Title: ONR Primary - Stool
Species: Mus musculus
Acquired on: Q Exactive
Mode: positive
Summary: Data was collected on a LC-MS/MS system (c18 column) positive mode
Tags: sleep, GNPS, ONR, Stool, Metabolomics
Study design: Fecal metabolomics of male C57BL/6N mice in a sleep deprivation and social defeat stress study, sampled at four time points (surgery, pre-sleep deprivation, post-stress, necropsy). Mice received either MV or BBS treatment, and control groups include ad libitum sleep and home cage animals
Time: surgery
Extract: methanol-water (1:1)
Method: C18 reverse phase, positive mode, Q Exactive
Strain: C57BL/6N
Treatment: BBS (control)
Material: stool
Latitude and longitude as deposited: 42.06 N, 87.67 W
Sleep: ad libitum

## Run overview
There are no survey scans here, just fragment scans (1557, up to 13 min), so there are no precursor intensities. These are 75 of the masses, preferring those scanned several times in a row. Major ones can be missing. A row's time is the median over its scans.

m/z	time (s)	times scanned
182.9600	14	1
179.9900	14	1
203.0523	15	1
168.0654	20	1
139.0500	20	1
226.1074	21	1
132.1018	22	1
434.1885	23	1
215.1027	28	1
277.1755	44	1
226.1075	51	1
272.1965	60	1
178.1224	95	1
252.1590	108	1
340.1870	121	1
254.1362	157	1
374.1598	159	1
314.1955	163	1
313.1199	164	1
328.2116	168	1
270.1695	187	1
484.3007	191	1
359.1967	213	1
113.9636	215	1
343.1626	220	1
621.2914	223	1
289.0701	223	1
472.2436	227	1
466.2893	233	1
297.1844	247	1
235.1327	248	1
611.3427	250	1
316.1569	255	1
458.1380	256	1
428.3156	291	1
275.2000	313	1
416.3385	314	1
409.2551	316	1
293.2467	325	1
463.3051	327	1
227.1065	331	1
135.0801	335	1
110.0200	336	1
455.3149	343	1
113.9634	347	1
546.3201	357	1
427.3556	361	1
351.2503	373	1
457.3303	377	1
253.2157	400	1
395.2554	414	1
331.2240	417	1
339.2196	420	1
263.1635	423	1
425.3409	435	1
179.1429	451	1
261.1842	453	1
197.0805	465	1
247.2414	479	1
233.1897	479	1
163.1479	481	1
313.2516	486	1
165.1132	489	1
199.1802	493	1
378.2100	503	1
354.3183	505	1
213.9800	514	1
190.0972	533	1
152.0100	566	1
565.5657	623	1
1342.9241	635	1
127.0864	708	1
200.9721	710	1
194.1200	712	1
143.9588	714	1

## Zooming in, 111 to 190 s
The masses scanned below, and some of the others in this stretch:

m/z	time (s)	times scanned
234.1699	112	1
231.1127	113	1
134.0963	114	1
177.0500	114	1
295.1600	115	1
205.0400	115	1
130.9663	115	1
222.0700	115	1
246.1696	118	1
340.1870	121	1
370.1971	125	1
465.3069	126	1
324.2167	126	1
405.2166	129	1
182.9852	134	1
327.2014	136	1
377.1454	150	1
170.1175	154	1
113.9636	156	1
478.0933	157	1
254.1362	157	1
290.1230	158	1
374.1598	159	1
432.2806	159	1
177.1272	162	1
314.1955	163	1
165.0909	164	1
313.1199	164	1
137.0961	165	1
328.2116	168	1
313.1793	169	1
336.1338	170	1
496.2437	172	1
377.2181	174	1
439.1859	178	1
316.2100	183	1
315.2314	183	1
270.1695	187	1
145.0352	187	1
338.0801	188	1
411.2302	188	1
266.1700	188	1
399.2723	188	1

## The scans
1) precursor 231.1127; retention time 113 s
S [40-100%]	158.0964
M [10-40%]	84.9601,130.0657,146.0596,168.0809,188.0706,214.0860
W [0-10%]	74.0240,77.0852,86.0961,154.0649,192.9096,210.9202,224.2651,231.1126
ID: Tetrahydroharman-3-carboxylic acid, C13H14N2O2, [M+H]+, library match (level 2). SMILES CC1NC(C(=O)O)Cc2c1[nH]c1ccccc21. Compound class: Harmala alkaloids.
Annotated peaks:
  74.0240 = C2H4NO2+ (C11H11N lost)
  130.0657 = C9H8N+ indolylmethyl (quinolinium)
  146.0596 = C9H8NO+ (C4H7NO lost)
  154.0649 = C11H8N+ (C2H7NO2 lost)
  158.0964 = C11H12N+ (C2H3NO2 lost)
  168.0809 = C12H10N+ (CH5NO2 lost)
  188.0706 = C11H10NO2+ (C2H5N lost)
  214.0860 = C13H12NO2+ (NH3 lost)
  231.1126 = precursor

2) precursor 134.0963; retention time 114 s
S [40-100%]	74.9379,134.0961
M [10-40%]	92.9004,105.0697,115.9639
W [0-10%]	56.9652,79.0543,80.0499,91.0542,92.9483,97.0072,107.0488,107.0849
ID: The ion is C9H12N+. Possibly formed in the source.

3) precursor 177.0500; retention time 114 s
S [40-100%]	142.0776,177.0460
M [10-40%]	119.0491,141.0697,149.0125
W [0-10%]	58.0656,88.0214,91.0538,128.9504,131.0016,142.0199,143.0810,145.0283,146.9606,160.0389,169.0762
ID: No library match. Formula: undetermined.

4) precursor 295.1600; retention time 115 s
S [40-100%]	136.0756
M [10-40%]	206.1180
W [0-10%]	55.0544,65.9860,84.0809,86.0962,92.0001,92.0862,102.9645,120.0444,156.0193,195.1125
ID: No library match. Formula: undetermined. Low-mass fragments fit 136.0756 C8H10NO+, 86.0962 C5H12N+.

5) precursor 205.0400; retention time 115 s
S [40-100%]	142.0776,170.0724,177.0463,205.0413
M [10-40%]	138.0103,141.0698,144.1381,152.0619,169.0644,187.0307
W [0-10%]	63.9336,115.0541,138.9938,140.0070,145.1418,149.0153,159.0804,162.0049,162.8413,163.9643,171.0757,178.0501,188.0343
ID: Ion C12H10ClO+, likely [M+H]+ of C12H9ClO; structure open. Estimated probability 0.87.
Ranked candidates for C12H9ClO [M+H]+:
  Oc1ccc(-c2ccc(Cl)cc2)cc1 (6%)
  2-chloro-4-phenylphenol, Oc1ccc(-c2ccccc2)cc1Cl (4%)
  other (90%)
Annotated peaks:
  115.0541 = C9H7+ (C3H3ClO lost)
  138.9938 = C7H4ClO+ (C5H6 lost)
  141.0698 = C11H9+ (CHClO lost)
  142.0776 = C11H10+•
  152.0619 = C12H8+•
  169.0644 = C12H9O+ (HCl lost)
  170.0724 = C12H10O+•
  177.0463 = C11H10Cl+ (CO lost)
  187.0307 = C12H8Cl+ (H2O lost)
  205.0413 = precursor

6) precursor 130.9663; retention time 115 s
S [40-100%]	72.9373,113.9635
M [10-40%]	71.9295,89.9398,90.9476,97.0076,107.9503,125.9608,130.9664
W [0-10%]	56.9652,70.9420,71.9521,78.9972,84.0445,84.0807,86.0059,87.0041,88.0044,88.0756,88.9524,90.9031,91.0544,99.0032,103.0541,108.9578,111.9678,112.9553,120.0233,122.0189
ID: Reads as inorganic or metal-containing ion. Estimated probability 0.80.

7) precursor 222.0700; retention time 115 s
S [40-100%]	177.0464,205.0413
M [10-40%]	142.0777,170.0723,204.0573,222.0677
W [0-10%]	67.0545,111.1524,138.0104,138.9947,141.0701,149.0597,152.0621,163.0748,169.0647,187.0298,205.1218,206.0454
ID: Ion C12H13ClNO+, likely [M+H]+ of C12H12ClNO; structure open. Estimated probability 0.87.
Ranked candidates:
  Dehydronorketamine, NC1(c2ccccc2Cl)CCC=CC1=O as [M+H]+ (30%)
  2-amino-2-(2-chlorophenyl)cyclohex-3-en-1-one, NC1(c2ccccc2Cl)C=CCCC1=O as [M+H]+ (5%)
  Hydroxynorketamine, NC1(c2ccccc2Cl)CCCC(O)C1=O as [M+H-H2O]+ (4%)
  other (61%)
Annotated peaks:
  141.0701 = C11H9+ (CH4ClNO lost)
  142.0777 = C11H10+•
  177.0464 = C11H10Cl+ (CH3NO lost)
  204.0573 = C12H11ClN+ (H2O lost)
  205.0413 = C12H10ClO+ (NH3 lost)
  222.0677 = precursor

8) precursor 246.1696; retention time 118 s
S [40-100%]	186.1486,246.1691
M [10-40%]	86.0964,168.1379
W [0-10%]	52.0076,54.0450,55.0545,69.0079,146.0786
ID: The ion is C12H24NO4+. Estimated probability 1.00. Likely class: Carboxylic acids and derivatives.
Annotated peaks:
  55.0545 = C4H7+ (C8H17NO4 lost)
  86.0964 = C5H12N+ (C7H12O4 lost)
  168.1379 = C10H18NO+ (C2H6O3 lost)
  186.1486 = C10H20NO2+ (C2H4O2 lost)
  246.1691 = precursor

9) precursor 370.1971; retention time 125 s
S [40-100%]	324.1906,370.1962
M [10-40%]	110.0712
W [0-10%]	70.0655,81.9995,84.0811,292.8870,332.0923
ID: Ion C17H28N3O6+, likely [M+H]+ of C17H27N3O6; structure open. Estimated probability 0.85. Likely class: Carboxylic acids and derivatives.
Ranked candidates for C17H27N3O6 [M+H]+:
  O=C(O)CCCCCCCCC(O)C(=O)NC(Cc1cnc[nH]1)C(=O)O (in silico) (9%)
  O=C(O)CCCCCCCC(O)CC(=O)NC(Cc1cnc[nH]1)C(=O)O (in silico) (5%)
  other (86%)
Annotated peaks:
  70.0655 = C4H8N+
  84.0811 = C5H10N+
  110.0712 = C5H8N3+
  324.1906 = C16H26N3O4+ (CH2O2 lost)
  370.1962 = precursor

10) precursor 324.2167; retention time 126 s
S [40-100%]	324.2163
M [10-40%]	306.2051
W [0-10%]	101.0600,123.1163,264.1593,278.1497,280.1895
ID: The ion is C18H30NO4+. Estimated probability 0.99.
Ranked candidates for C18H29NO4 [M+H]+:
  Cicloprolol, CC(C)NCC(O)COc1ccc(OCCOCC2CC2)cc1 (11%)
  other (89%)
Annotated peaks:
  101.0600 = C5H9O2+
  123.1163 = C9H15+
  264.1593 = C15H22NO3+ (C3H8O lost)
  280.1895 = C16H26NO3+ (C2H4O lost)
  306.2051 = C18H28NO3+ (H2O lost)
  324.2163 = precursor

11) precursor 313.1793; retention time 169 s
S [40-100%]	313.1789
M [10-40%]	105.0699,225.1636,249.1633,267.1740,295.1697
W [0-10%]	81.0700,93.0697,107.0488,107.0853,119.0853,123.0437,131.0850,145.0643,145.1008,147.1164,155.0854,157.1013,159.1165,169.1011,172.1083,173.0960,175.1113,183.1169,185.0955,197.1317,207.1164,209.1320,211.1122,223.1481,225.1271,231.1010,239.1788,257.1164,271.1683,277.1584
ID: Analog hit: 7-hydroxy-1,4a-dimethyl-9-oxo-7-propan-2-yl-2,3,4,4b,5,6,10,10a-octahydrophenanthrene-1-carboxylic acid | CC(C)C1(O)C=C2C(=O)CC3C(C)(C(=O)O)CCCC3(C)C2CC1 | [M+H-H2O]+ | delta -4.0313 | -H4. That gives C20H25O3+. The scaffold is a hypothesis.
Annotated peaks:
  81.0700 = C6H9+
  93.0697 = C7H9+
  105.0699 = C8H9+
  107.0488 = C7H7O+
  107.0853 = C8H11+
  119.0853 = C9H11+ (C11H14O3 lost)
  131.0850 = C10H11+ (C10H14O3 lost)
  145.0643 = C10H9O+ (C10H16O2 lost)
  145.1008 = C11H13+ (C9H12O3 lost)
  147.1164 = C11H15+ (C9H10O3 lost)
  155.0854 = C12H11+ (C8H14O3 lost)
  157.1013 = C12H13+ (C8H12O3 lost)
  159.1165 = C12H15+ (C8H10O3 lost)
  169.1011 = C13H13+ (C7H12O3 lost)
  175.1113 = C12H15O+ (C8H10O2 lost)
  183.1169 = C14H15+ (C6H10O3 lost)
  185.0955 = C13H13O+ (C7H12O2 lost)
  197.1317 = C15H17+ (C5H8O3 lost)
  207.1164 = C16H15+ (C4H10O3 lost)
  209.1320 = C16H17+ (C4H8O3 lost)
  211.1122 = C15H15O+ (C5H10O2 lost)
  225.1271 = C16H17O+ (C4H8O2 lost)
  225.1636 = C17H21+ (C3H4O3 lost)
  239.1788 = C18H23+ (C2H2O3 lost)
  249.1633 = C19H21+ (CH2O2 + H2O lost)
  257.1164 = C16H17O3+ (C4H8 lost)
  267.1740 = C19H23O+ (CH2O2 lost)
  271.1683 = C18H23O2+ (C2H2O lost)
  295.1697 = C20H23O2+ (H2O lost)
  313.1789 = precursor

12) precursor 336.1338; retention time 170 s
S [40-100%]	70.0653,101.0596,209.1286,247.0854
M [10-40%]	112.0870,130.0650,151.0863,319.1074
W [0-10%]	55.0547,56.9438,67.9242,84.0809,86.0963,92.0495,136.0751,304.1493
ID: Ion C19H18N3O3+, likely [M+H]+ of C19H17N3O3; structure open. This scan alone may not settle the call. Estimated probability 0.80.
Annotated peaks:
  55.0547 = C4H7+
  70.0653 = C4H8N+
  84.0809 = C5H10N+
  92.0495 = C6H6N+
  101.0596 = C5H9O2+
  112.0870 = C5H10N3+
  130.0650 = C9H8N+
  136.0751 = C8H10NO+
  151.0863 = C8H11N2O+ (C11H7NO2 lost)
  247.0854 = C16H11N2O+ (C3H7NO2 lost)
  319.1074 = C19H15N2O3+ (NH3 lost)

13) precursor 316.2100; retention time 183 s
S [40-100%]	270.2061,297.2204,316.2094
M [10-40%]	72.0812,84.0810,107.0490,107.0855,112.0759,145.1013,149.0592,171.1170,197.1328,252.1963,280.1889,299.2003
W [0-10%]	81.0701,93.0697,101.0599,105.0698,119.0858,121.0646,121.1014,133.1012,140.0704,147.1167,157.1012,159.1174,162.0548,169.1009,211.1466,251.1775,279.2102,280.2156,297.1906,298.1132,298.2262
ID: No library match. Formula: undetermined. Neutral losses: 2 H2O to 280.1889. Low-mass fragments fit 171.1170 C13H15+, 169.1009 C13H13+, 159.1174 C12H15+, 157.1012 C12H13+, 147.1167 C11H15+, 145.1013 C11H13+, 140.0704 C7H10NO2+, 133.1012 C10H13+, 121.1014 C9H13+, 119.0858 C9H11+, 112.0759 C6H10NO+, 107.0855 C8H11+, 107.0490 C7H7O+, 105.0698 C8H9+, 101.0599 C5H9O2+, 93.0697 C7H9+, 84.0810 C5H10N+, 81.0701 C6H9+, 72.0812 C4H10N+.

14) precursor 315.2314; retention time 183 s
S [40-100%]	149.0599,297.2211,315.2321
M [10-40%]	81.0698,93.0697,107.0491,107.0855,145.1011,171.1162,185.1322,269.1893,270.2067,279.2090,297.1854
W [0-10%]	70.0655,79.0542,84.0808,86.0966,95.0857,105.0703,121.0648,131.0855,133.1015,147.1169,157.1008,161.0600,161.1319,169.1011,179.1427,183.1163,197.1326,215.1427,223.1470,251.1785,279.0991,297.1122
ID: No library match. Formula: undetermined. Neutral losses: H2O to 297.2211, C2H6O to 269.1893. Low-mass fragments fit 171.1162 C13H15+, 169.1011 C13H13+, 161.1319 C12H17+, 157.1008 C12H13+, 147.1169 C11H15+, 145.1011 C11H13+, 133.1015 C10H13+, 131.0855 C10H11+, 121.0648 C8H9O+, 107.0855 C8H11+, 107.0491 C7H7O+, 105.0703 C8H9+, 95.0857 C7H11+, 93.0697 C7H9+, 86.0966 C5H12N+, 84.0808 C5H10N+, 81.0698 C6H9+, 79.0542 C6H7+, 70.0655 C4H8N+.

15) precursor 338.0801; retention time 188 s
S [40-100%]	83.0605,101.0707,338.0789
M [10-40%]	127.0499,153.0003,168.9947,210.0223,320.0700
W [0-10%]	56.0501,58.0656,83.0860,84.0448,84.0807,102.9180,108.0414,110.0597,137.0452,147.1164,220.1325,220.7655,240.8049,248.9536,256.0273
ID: Ion C14H16N3O5S+, likely [M+H]+ of C14H15N3O5S; structure open. Estimated probability 0.96. Likely class: Benzothiazines.
Annotated peaks:
  56.0501 = C3H6N+
  58.0656 = C3H8N+
  83.0605 = C4H7N2+
  83.0860 = C6H11+
  84.0448 = C4H6NO+
  84.0807 = C5H10N+
  101.0707 = C4H9N2O+
  110.0597 = C6H8NO+
  127.0499 = C5H7N2O2+
  137.0452 = C4H9O5+
  147.1164 = C11H15+ (C3HN3O5S lost)
  153.0003 = C7H5O2S+ (C7H11N3O3 lost)
  168.9947 = C7H5O3S+ (C7H11N3O2 lost)
  210.0223 = C9H8NO3S+ (C5H8N2O2 lost)
  256.0273 = C10H10NO5S+ (C4H6N2 lost)
  320.0700 = C14H14N3O4S+ (H2O lost)
  338.0789 = precursor

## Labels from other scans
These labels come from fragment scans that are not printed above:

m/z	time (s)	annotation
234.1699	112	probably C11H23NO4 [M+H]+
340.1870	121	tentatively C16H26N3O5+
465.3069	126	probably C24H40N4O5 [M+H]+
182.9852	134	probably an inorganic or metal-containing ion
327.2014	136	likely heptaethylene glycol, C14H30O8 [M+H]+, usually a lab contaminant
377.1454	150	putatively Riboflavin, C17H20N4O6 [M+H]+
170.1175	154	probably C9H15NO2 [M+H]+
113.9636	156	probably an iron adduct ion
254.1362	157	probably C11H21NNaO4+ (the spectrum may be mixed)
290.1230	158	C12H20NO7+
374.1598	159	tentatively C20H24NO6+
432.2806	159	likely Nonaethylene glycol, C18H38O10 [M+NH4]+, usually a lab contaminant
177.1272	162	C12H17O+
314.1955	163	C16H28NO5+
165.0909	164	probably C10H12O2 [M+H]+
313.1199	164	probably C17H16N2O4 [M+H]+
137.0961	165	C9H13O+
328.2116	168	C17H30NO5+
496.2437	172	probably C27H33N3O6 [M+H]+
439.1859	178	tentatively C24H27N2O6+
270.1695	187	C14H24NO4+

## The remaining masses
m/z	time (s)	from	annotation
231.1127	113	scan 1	putatively Tetrahydroharman-3-carboxylic acid, C13H14N2O2 [M+H]+
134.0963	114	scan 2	probably C9H12N+
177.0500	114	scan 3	unknown
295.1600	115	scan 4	unknown
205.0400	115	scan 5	probably C12H9ClO [M+H]+
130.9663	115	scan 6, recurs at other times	probably an inorganic or metal-containing ion (perhaps background, or a peak's tail)
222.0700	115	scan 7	probably C12H12ClNO [M+H]+
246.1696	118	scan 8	C12H24NO4+
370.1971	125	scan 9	probably C17H27N3O6 [M+H]+
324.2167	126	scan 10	C18H30NO4+
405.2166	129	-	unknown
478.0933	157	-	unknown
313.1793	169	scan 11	C20H25O3+
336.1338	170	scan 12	probably C19H17N3O3 [M+H]+
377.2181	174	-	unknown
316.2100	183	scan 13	unknown
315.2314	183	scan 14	unknown
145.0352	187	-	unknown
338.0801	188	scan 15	probably C14H15N3O5S [M+H]+
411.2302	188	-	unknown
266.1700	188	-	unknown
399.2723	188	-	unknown